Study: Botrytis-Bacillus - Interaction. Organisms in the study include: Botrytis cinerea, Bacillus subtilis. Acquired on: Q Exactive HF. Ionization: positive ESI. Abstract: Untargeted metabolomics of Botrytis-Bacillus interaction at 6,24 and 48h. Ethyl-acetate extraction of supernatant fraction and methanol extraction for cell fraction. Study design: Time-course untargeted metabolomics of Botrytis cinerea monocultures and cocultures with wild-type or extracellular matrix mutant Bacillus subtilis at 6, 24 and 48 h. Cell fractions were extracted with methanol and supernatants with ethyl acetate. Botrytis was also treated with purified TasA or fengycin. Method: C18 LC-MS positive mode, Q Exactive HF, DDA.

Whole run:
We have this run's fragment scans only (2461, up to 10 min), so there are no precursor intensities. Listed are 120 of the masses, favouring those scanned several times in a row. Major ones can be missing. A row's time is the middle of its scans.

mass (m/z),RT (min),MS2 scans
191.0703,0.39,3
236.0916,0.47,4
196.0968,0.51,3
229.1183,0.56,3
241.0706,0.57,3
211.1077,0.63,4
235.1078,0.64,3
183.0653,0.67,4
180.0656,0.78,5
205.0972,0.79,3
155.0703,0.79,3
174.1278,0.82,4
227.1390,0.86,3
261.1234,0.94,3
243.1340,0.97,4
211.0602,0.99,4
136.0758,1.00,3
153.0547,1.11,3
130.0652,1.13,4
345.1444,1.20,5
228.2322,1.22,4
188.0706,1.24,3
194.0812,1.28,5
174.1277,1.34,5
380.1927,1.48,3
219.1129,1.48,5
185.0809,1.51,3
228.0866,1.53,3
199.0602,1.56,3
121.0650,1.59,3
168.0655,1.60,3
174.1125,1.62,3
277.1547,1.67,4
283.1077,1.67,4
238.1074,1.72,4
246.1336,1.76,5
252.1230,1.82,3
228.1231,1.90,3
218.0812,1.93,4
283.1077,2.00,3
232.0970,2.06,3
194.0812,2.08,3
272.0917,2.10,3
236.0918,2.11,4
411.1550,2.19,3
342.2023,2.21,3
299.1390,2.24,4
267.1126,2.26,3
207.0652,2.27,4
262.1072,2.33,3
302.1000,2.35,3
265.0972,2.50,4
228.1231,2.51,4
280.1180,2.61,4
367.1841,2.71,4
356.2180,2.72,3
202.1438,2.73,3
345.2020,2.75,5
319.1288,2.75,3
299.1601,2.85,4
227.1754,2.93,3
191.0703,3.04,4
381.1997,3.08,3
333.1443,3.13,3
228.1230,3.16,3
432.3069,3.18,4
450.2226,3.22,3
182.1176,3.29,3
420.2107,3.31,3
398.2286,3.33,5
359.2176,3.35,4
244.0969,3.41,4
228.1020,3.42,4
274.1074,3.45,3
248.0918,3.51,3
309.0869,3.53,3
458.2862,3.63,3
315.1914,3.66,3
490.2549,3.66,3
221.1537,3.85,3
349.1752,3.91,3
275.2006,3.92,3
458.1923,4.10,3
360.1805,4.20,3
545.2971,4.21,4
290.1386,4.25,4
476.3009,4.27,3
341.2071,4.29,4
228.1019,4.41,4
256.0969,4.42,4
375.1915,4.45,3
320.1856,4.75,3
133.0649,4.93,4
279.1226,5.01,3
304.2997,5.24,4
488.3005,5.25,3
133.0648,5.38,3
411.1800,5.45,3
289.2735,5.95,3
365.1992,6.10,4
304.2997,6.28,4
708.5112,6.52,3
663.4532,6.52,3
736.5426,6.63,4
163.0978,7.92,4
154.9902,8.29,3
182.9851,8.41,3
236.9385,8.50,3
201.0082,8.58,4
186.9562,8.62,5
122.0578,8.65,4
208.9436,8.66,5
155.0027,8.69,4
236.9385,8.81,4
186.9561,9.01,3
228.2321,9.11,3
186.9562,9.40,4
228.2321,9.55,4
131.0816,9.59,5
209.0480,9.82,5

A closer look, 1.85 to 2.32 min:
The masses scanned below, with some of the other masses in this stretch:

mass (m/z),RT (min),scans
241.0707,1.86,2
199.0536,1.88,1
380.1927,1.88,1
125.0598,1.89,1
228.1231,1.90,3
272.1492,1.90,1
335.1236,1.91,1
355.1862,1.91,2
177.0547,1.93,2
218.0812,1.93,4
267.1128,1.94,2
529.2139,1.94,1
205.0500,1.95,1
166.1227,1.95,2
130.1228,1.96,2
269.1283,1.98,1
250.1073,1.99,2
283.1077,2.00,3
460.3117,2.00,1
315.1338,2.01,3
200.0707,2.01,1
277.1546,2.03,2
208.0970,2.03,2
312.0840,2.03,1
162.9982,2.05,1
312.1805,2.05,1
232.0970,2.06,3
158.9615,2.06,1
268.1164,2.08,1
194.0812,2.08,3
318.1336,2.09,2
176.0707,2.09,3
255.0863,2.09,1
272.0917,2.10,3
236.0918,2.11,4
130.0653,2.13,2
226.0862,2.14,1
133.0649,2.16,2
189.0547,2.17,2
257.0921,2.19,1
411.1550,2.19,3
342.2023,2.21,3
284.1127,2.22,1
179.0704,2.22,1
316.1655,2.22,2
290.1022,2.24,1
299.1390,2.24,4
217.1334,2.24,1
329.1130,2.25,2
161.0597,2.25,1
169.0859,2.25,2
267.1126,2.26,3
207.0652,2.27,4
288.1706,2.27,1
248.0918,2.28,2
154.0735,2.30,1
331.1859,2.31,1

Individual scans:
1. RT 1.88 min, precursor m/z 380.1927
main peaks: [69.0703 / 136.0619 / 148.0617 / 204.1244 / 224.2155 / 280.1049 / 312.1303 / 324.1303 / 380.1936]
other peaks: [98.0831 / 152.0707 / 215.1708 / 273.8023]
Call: Best ion formula, uncertain: C17H26N5O5+.
Peak assignments:
- m/z 69.0703 C5H9+
- m/z 136.0619 C5H6N5+
- m/z 152.0707 C8H10NO2+
- m/z 280.1049 C11H14N5O4+
- m/z 312.1303 C12H18N5O5+ loss of C5H8
- m/z 324.1303 C13H18N5O5+ loss of C4H8
- m/z 380.1936 C17H26N5O5+ precursor

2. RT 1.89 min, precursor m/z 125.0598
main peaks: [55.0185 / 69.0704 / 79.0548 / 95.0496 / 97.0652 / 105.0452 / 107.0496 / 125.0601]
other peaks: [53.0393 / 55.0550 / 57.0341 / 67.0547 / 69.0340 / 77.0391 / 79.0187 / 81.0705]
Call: Ion formula C7H9O2+; adduct and structure open.
Peak assignments:
- m/z 53.0393 C4H5+ loss of C3H4O2
- m/z 55.0185 C3H3O+ loss of C4H6O
- m/z 69.0704 C5H9+ loss of C2O2
- m/z 77.0391 C6H5+ loss of CH4O2
- m/z 79.0548 C6H7+ loss of CH2O2
- m/z 81.0705 C6H9+ loss of CO2
- m/z 95.0496 C6H7O+ loss of CH2O
- m/z 97.0652 C6H9O+ loss of CO
- m/z 107.0496 C7H7O+ loss of H2O
- m/z 125.0601 C7H9O2+ precursor

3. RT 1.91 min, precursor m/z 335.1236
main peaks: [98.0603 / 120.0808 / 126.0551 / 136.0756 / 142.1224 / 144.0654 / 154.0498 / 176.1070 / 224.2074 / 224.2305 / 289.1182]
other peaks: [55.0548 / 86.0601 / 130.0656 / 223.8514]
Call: Best ion formula, uncertain: C16H19N2O6+. Class: Carboxylic acids and derivatives.
Peak assignments:
- m/z 55.0548 C4H7+
- m/z 86.0601 C4H8NO+
- m/z 98.0603 C5H8NO+
- m/z 120.0808 C8H10N+
- m/z 126.0551 C6H8NO2+
- m/z 130.0656 C9H8N+
- m/z 136.0756 C8H10NO+
- m/z 144.0654 C6H10NO3+
- m/z 154.0498 C7H8NO3+
- m/z 176.1070 C11H14NO+
- m/z 289.1182 C15H17N2O4+ loss of CH2O2

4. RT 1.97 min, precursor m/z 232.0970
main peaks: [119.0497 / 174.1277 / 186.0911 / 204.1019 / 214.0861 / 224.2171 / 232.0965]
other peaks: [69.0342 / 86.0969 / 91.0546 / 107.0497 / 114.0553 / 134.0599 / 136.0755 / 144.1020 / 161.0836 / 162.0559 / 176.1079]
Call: Ion formula C13H14NO3+; adduct and structure open.
Peak assignments:
- m/z 69.0342 C4H5O+
- m/z 91.0546 C7H7+
- m/z 107.0497 C7H7O+
- m/z 114.0553 C5H8NO2+
- m/z 119.0497 C8H7O+
- m/z 134.0599 C8H8NO+ loss of C5H6O2
- m/z 136.0755 C8H10NO+ loss of C5H4O2
- m/z 161.0836 C10H11NO+•
- m/z 162.0559 C9H8NO2+ loss of C4H6O
- m/z 176.1079 C11H14NO+ loss of C2O2
- m/z 186.0911 C12H12NO+ loss of CH2O2
- m/z 204.1019 C12H14NO2+ loss of CO
- m/z 214.0861 C13H12NO2+ loss of H2O
- m/z 232.0965 C13H14NO3+ precursor

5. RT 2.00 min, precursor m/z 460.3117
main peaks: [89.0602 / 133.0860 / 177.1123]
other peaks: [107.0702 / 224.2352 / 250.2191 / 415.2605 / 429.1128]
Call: Likely formula C20H42O10 ([M+NH4]+, ion C20H46NO10+). Class: Organooxygen compounds.
Peak assignments:
- m/z 89.0602 C4H9O2+
- m/z 133.0860 C6H13O3+
- m/z 177.1123 C8H17O4+
Structure candidates for C20H42O10 [M+NH4]+, most likely first:
- OCCOCCOCCOCCOCCCCOCCOCCOCCOCCO 48%
- PEG-10EO, CCOCCOCCOCCOCCOCCOCCOCCOCCOCCO 8%
- other 44%

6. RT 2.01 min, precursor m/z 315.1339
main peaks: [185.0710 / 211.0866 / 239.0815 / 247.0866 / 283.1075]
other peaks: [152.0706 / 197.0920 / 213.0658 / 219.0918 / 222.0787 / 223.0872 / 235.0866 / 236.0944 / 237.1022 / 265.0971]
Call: Likely formula C17H18N2O4 ([M+H]+, ion C17H19N2O4+). Class: Harmala alkaloids.
Peak assignments:
- m/z 185.0710 C11H9N2O+
- m/z 211.0866 C13H11N2O+
- m/z 213.0658 C12H9N2O2+
- m/z 235.0866 C15H11N2O+
- m/z 239.0815 C14H11N2O2+ loss of C3H8O2
- m/z 247.0866 C16H11N2O+
- m/z 265.0971 C16H13N2O2+
- m/z 283.1075 C16H15N2O3+ loss of CH4O
Structure candidates for C17H18N2O4 [M+H]+, most likely first:
- COC(CC(=O)c1nccc2c1[nH]c1ccccc12)C(O)CO (in silico) 18%
- other 82%

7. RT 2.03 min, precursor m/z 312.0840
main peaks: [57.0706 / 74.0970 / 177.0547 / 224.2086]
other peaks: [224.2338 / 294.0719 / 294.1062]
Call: Best ion formula, uncertain: C15H15NNaO5+. This ion alone may not settle the call.

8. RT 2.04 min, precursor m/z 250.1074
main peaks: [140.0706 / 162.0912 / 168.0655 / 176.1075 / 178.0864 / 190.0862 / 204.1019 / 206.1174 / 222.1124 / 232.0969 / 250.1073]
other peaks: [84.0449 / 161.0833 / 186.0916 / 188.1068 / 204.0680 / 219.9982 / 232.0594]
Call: Ion formula C13H16NO4+; adduct and structure open.
Peak assignments:
- m/z 140.0706 C7H10NO2+
- m/z 162.0912 C10H12NO+ loss of C3H4O3
- m/z 168.0655 C8H10NO3+ loss of C5H6O
- m/z 176.1075 C11H14NO+ loss of C2H2O3
- m/z 178.0864 C10H12NO2+ loss of C3H4O2
- m/z 186.0916 C12H12NO+ loss of CH2O2 + H2O
- m/z 190.0862 C11H12NO2+ loss of C2H4O2
- m/z 204.1019 C12H14NO2+ loss of CH2O2
- m/z 206.1174 C12H16NO2+ loss of CO2
- m/z 222.1124 C12H16NO3+ loss of CO
- m/z 232.0969 C13H14NO3+ loss of H2O
- m/z 250.1073 C13H16NO4+ precursor

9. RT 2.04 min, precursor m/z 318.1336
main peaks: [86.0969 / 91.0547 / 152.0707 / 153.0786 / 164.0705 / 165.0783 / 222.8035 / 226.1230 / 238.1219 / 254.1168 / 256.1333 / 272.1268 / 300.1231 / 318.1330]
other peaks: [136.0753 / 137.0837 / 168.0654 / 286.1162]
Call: Likely formula C17H19NO5 ([M+H]+, ion C17H20NO5+).
Peak assignments:
- m/z 86.0969 C5H12N+
- m/z 91.0547 C7H7+
- m/z 136.0753 C8H10NO+
- m/z 152.0707 C8H10NO2+
- m/z 153.0786 C8H11NO2+•
- m/z 164.0705 C9H10NO2+
- m/z 165.0783 C9H11NO2+•
- m/z 168.0654 C8H10NO3+
- m/z 226.1230 C15H16NO+ loss of C2H4O4
- m/z 256.1333 C16H18NO2+ loss of CH2O3
- m/z 300.1231 C17H18NO4+ loss of H2O
- m/z 318.1330 C17H20NO5+ precursor

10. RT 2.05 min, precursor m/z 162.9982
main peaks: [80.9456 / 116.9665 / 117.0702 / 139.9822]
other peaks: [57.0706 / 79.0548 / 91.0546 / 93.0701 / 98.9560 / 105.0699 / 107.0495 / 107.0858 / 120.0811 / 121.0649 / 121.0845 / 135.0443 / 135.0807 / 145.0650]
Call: Likely inorganic or metal-containing ion.

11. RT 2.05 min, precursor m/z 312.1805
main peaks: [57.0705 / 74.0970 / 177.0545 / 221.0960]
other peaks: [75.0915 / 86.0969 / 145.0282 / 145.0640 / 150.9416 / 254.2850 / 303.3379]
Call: Best ion formula, uncertain: C16H26NO5+.
Peak assignments:
- m/z 57.0705 C4H9+
- m/z 74.0970 C4H12N+
- m/z 145.0282 C9H5O2+

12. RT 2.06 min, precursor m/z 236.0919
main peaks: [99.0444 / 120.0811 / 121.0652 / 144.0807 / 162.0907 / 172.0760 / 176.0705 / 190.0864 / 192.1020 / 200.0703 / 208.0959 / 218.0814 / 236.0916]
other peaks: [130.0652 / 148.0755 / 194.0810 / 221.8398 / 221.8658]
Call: Likely formula C12H13NO4 ([M+H]+, ion C12H14NO4+).
Peak assignments:
- m/z 99.0444 C5H7O2+
- m/z 120.0811 C8H10N+
- m/z 121.0652 C8H9O+
- m/z 130.0652 C9H8N+
- m/z 144.0807 C10H10N+ loss of C2H4O4
- m/z 148.0755 C9H10NO+ loss of C3H4O3
- m/z 162.0907 C10H12NO+ loss of C2H2O3
- m/z 172.0760 C11H10NO+ loss of CH2O2 + H2O
- m/z 176.0705 C10H10NO2+ loss of C2H4O2
- m/z 190.0864 C11H12NO2+ loss of CH2O2
- m/z 192.1020 C11H14NO2+ loss of CO2
- m/z 194.0810 C10H12NO3+ loss of C2H2O
- m/z 200.0703 C12H10NO2+ loss of 2 H2O
- m/z 218.0814 C12H12NO3+ loss of H2O
- m/z 236.0916 C12H14NO4+ precursor
Structure candidates for C12H13NO4 [M+H]+, most likely first:
- 2-(2-oxopropanoylamino)-3-phenylpropanoic acid, CC(=O)C(=O)NC(Cc1ccccc1)C(=O)O 26%
- other 74%

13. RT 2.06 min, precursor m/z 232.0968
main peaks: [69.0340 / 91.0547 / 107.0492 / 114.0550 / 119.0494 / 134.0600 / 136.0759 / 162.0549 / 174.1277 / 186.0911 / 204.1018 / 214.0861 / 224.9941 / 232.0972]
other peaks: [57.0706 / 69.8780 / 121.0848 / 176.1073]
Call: Ion formula C13H14NO3+; adduct and structure open.
Peak assignments:
- m/z 57.0706 C4H9+
- m/z 69.0340 C4H5O+
- m/z 91.0547 C7H7+
- m/z 107.0492 C7H7O+
- m/z 114.0550 C5H8NO2+
- m/z 119.0494 C8H7O+
- m/z 134.0600 C8H8NO+ loss of C5H6O2
- m/z 136.0759 C8H10NO+ loss of C5H4O2
- m/z 162.0549 C9H8NO2+ loss of C4H6O
- m/z 176.1073 C11H14NO+ loss of C2O2
- m/z 186.0911 C12H12NO+ loss of CH2O2
- m/z 204.1018 C12H14NO2+ loss of CO
- m/z 214.0861 C13H12NO2+ loss of H2O
- m/z 232.0972 C13H14NO3+ precursor

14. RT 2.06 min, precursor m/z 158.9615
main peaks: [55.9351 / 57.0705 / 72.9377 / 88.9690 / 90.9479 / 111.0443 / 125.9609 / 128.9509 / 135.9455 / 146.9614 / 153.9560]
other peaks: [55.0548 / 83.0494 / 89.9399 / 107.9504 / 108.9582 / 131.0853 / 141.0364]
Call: Likely salt cluster ion.

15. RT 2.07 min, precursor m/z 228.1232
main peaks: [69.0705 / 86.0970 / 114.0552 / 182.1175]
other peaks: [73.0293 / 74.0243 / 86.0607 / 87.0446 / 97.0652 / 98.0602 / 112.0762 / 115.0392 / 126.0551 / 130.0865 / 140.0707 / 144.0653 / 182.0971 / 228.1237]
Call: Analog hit: 3-hydroxy-C6-homoserine lactone | CCCC(O)CC(=O)NC1CCOC1=O | [M+H]+ | delta +12.0000 | +C. Likely C11H17NO4, observed as [M+H]+. Treat the relationship as a lead only.
Peak assignments:
- m/z 69.0705 C5H9+
- m/z 74.0243 C2H4NO2+
- m/z 86.0607 C4H8NO+
- m/z 97.0652 C6H9O+
- m/z 114.0552 C5H8NO2+
- m/z 182.1175 C10H16NO2+ loss of CH2O2
- m/z 228.1237 C11H18NO4+ precursor

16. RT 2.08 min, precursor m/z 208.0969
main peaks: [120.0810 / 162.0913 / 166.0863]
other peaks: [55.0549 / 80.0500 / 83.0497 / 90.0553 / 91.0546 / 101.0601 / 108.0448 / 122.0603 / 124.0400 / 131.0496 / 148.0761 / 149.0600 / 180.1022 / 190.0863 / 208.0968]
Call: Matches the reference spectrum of N-acetylphenylalanine. Formula C11H13NO3, ion [M+H]+, structure CC(O)=NC(Cc1ccccc1)C(=O)O. (Organic acids and derivatives / Carboxylic acids and derivatives).
Peak assignments:
- m/z 120.0810 C8H10N+ phenylalanine immonium
- m/z 131.0496 C9H7O+ loss of C2H7NO2
- m/z 149.0600 C9H9O2+ (piece *C(Cc1ccccc1)C(=O)O)
- m/z 162.0913 C10H12NO+ loss of CH2O2
- m/z 166.0863 C9H12NO2+ loss of C2H2O
- m/z 208.0968 C11H14NO3+ precursor

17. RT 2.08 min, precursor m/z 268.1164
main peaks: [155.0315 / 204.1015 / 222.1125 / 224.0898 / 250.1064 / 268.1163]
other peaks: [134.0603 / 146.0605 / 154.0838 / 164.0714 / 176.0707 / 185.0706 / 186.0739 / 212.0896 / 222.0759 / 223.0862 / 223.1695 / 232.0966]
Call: Best ion formula, uncertain: C11H19NNaO5+.

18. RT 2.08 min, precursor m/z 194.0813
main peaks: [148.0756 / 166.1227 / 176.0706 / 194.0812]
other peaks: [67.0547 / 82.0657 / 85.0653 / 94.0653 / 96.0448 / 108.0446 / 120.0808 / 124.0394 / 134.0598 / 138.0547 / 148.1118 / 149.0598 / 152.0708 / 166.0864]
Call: Likely formula C10H11NO3 ([M+H]+, ion C10H12NO3+).
Peak assignments:
- m/z 82.0657 C5H8N+
- m/z 148.0756 C9H10NO+ loss of CH2O2
- m/z 166.0864 C9H12NO2+ loss of CO
- m/z 176.0706 C10H10NO2+ loss of H2O
- m/z 194.0812 C10H12NO3+ precursor

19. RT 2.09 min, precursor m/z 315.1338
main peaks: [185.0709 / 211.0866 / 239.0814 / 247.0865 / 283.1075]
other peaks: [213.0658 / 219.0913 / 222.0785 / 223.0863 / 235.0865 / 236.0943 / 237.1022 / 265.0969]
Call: Likely formula C17H18N2O4 ([M+H]+, ion C17H19N2O4+). Class: Harmala alkaloids.
Peak assignments:
- m/z 185.0709 C11H9N2O+
- m/z 211.0866 C13H11N2O+
- m/z 213.0658 C12H9N2O2+
- m/z 235.0865 C15H11N2O+
- m/z 239.0814 C14H11N2O2+ loss of C3H8O2
- m/z 247.0865 C16H11N2O+
- m/z 265.0969 C16H13N2O2+
- m/z 283.1075 C16H15N2O3+ loss of CH4O
Structure candidates for C17H18N2O4 [M+H]+, most likely first:
- COC(CC(=O)c1nccc2c1[nH]c1ccccc12)C(O)CO (in silico) 18%
- other 82%

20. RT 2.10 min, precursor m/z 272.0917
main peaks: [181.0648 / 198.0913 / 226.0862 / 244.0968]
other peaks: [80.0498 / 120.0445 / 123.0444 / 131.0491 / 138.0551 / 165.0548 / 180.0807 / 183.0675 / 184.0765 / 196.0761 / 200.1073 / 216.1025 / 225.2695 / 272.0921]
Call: Ion formula C15H14NO4+; adduct and structure open. Class: Carboxylic acids and derivatives.
Peak assignments:
- m/z 80.0498 C5H6N+
- m/z 131.0491 C9H7O+
- m/z 181.0648 C13H9O+ loss of C2H5NO3
- m/z 198.0913 C13H12NO+ loss of C2H2O3
- m/z 226.0862 C14H12NO2+ loss of CH2O2
- m/z 244.0968 C14H14NO3+ loss of CO
- m/z 272.0921 C15H14NO4+ precursor
Structure candidates for C15H13NO4 [M+H]+, most likely first:
- O=Cc1ccc2n1C(Cc1ccc(O)cc1)C(=O)OC2 10%
- other 90%

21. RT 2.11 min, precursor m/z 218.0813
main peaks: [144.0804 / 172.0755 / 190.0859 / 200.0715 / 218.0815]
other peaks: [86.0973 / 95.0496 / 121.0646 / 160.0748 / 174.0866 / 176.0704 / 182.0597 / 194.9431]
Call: Ion formula C12H12NO3+; adduct and structure open.
Peak assignments:
- m/z 95.0496 C6H7O+
- m/z 121.0646 C8H9O+ loss of C4H3NO2
- m/z 144.0804 C10H10N+ loss of C2H2O3
- m/z 172.0755 C11H10NO+ loss of CH2O2
- m/z 176.0704 C10H10NO2+ loss of C2H2O
- m/z 182.0597 C12H8NO+ loss of 2 H2O
- m/z 190.0859 C11H12NO2+ loss of CO
- m/z 200.0715 C12H10NO2+ loss of H2O
- m/z 218.0815 C12H12NO3+ precursor

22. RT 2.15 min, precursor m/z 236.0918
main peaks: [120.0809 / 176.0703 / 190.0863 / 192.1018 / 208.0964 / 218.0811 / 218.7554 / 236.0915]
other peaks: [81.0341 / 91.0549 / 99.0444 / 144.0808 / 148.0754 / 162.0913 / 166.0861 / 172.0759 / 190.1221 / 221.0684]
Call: Likely formula C12H13NO4 ([M+H]+, ion C12H14NO4+).
Peak assignments:
- m/z 81.0341 C5H5O+
- m/z 91.0549 C7H7+
- m/z 99.0444 C5H7O2+
- m/z 120.0809 C8H10N+
- m/z 144.0808 C10H10N+ loss of C2H4O4
- m/z 148.0754 C9H10NO+ loss of C3H4O3
- m/z 162.0913 C10H12NO+ loss of C2H2O3
- m/z 166.0861 C9H12NO2+ loss of C3H2O2
- m/z 172.0759 C11H10NO+ loss of CH2O2 + H2O
- m/z 176.0703 C10H10NO2+ loss of C2H4O2
- m/z 190.0863 C11H12NO2+ loss of CH2O2
- m/z 192.1018 C11H14NO2+ loss of CO2
- m/z 208.0964 C11H14NO3+ loss of CO
- m/z 218.0811 C12H12NO3+ loss of H2O
- m/z 236.0915 C12H14NO4+ precursor
Structure candidates for C12H13NO4 [M+H]+, most likely first:
- 2-(2-oxopropanoylamino)-3-phenylpropanoic acid, CC(=O)C(=O)NC(Cc1ccccc1)C(=O)O 26%
- other 74%

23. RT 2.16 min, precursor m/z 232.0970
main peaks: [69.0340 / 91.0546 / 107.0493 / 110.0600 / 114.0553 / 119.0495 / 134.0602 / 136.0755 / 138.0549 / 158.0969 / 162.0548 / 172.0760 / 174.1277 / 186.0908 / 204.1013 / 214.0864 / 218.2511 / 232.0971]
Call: Ion formula C13H14NO3+; adduct and structure open.
Peak assignments:
- m/z 69.0340 C4H5O+
- m/z 91.0546 C7H7+
- m/z 107.0493 C7H7O+
- m/z 110.0600 C6H8NO+
- m/z 114.0553 C5H8NO2+
- m/z 119.0495 C8H7O+
- m/z 134.0602 C8H8NO+ loss of C5H6O2
- m/z 136.0755 C8H10NO+ loss of C5H4O2
- m/z 138.0549 C7H8NO2+ loss of C6H6O
- m/z 158.0969 C11H12N+ loss of C2H2O3
- m/z 162.0548 C9H8NO2+ loss of C4H6O
- m/z 172.0760 C11H10NO+ loss of C2H4O2
- m/z 186.0908 C12H12NO+ loss of CH2O2
- m/z 214.0864 C13H12NO2+ loss of H2O
- m/z 232.0971 C13H14NO3+ precursor

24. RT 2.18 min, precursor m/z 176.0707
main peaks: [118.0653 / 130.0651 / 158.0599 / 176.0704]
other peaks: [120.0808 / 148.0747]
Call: Ion formula C10H10NO2+; adduct and structure open.
Peak assignments:
- m/z 118.0653 C8H8N+ loss of C2H2O2
- m/z 130.0651 C9H8N+ loss of CH2O2
- m/z 158.0599 C10H8NO+ loss of H2O
- m/z 176.0704 C10H10NO2+ precursor

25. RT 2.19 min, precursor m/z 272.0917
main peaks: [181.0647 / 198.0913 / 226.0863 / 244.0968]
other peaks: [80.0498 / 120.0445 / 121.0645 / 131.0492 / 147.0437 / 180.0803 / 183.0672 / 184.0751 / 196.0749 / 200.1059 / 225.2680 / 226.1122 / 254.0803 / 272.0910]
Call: Ion formula C15H14NO4+; adduct and structure open. Class: Carboxylic acids and derivatives.
Peak assignments:
- m/z 181.0647 C13H9O+ loss of C2H5NO3
- m/z 198.0913 C13H12NO+ loss of C2H2O3
- m/z 226.0863 C14H12NO2+ loss of CH2O2
- m/z 244.0968 C14H14NO3+ loss of CO
- m/z 272.0910 C15H14NO4+ precursor

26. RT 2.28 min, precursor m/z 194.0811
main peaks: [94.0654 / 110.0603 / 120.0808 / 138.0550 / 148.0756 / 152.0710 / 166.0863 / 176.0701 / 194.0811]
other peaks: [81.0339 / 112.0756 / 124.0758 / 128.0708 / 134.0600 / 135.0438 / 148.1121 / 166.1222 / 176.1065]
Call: Ion formula C10H12NO3+; adduct and structure open.
Peak assignments:
- m/z 81.0339 C5H5O+
- m/z 94.0654 C6H8N+
- m/z 110.0603 C6H8NO+ loss of C4H4O2
- m/z 112.0756 C6H10NO+ loss of C4H2O2
- m/z 120.0808 C8H10N+ loss of C2H2O3
- m/z 124.0758 C7H10NO+ loss of C3H2O2
- m/z 128.0708 C6H10NO2+ loss of C4H2O
- m/z 134.0600 C8H8NO+ loss of C2H4O2
- m/z 135.0438 C8H7O2+ loss of C2H5NO
- m/z 138.0550 C7H8NO2+ loss of C3H4O
- m/z 148.0756 C9H10NO+ loss of CH2O2
- m/z 152.0710 C8H10NO2+ loss of C2H2O
- m/z 166.0863 C9H12NO2+ loss of CO
- m/z 176.0701 C10H10NO2+ loss of H2O
- m/z 194.0811 C10H12NO3+ precursor

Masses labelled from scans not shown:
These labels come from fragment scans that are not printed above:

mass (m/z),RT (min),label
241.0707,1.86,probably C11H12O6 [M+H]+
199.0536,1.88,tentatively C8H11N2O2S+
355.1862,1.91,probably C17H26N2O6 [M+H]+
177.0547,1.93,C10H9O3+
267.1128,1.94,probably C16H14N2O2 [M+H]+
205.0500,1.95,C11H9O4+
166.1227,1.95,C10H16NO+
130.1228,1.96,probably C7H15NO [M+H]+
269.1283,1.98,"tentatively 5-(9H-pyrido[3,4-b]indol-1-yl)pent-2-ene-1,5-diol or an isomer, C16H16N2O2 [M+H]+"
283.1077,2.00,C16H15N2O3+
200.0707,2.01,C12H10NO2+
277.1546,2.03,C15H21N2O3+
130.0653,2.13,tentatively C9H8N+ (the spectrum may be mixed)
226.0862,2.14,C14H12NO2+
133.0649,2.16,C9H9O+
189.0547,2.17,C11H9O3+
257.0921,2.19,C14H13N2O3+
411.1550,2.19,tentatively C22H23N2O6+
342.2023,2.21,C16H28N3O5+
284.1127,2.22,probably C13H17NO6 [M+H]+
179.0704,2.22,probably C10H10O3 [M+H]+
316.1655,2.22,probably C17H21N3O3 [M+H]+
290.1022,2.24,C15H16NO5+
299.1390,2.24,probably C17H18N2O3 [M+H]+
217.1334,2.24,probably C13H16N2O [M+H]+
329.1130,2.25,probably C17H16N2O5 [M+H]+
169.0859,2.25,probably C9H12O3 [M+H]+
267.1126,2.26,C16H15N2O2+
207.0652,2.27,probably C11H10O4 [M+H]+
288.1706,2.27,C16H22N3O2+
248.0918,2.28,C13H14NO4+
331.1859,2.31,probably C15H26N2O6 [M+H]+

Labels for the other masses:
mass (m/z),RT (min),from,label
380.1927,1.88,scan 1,tentatively C17H26N5O5+
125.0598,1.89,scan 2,C7H9O2+
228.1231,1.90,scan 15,probably C11H17NO4 [M+H]+
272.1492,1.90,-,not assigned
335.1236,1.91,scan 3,tentatively C16H19N2O6+
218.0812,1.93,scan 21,C12H12NO3+
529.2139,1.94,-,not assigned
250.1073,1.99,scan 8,C13H16NO4+
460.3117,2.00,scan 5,probably C20H42O10 [M+NH4]+
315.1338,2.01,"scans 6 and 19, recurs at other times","probably C17H18N2O4 [M+H]+ (perhaps background, or a peak's tail)"
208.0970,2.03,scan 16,"putatively N-acetylphenylalanine, C11H13NO3 [M+H]+"
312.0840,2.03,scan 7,tentatively C15H15NNaO5+
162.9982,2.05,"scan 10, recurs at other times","probably an inorganic or metal-containing ion (perhaps background, or a peak's tail)"
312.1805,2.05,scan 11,tentatively C16H26NO5+
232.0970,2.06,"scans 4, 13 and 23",C13H14NO3+
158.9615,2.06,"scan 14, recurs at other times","probably a salt cluster ion (perhaps background, or a peak's tail)"
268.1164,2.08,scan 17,tentatively C11H19NNaO5+
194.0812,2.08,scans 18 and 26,probably C10H11NO3 [M+H]+
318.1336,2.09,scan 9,probably C17H19NO5 [M+H]+
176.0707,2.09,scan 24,C10H10NO2+
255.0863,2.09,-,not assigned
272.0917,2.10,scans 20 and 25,C15H14NO4+
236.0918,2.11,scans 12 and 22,probably C12H13NO4 [M+H]+
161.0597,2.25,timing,probably [M+H-H2O]+ of the molecule that gives 179.0704 (C10H10O3)
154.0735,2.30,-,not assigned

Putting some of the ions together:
- At 2.22 min, 2 masses probably come from one molecule, C10H10O3: 179.0704 [M+H]+ and 161.0597 [M+H-H2O]+.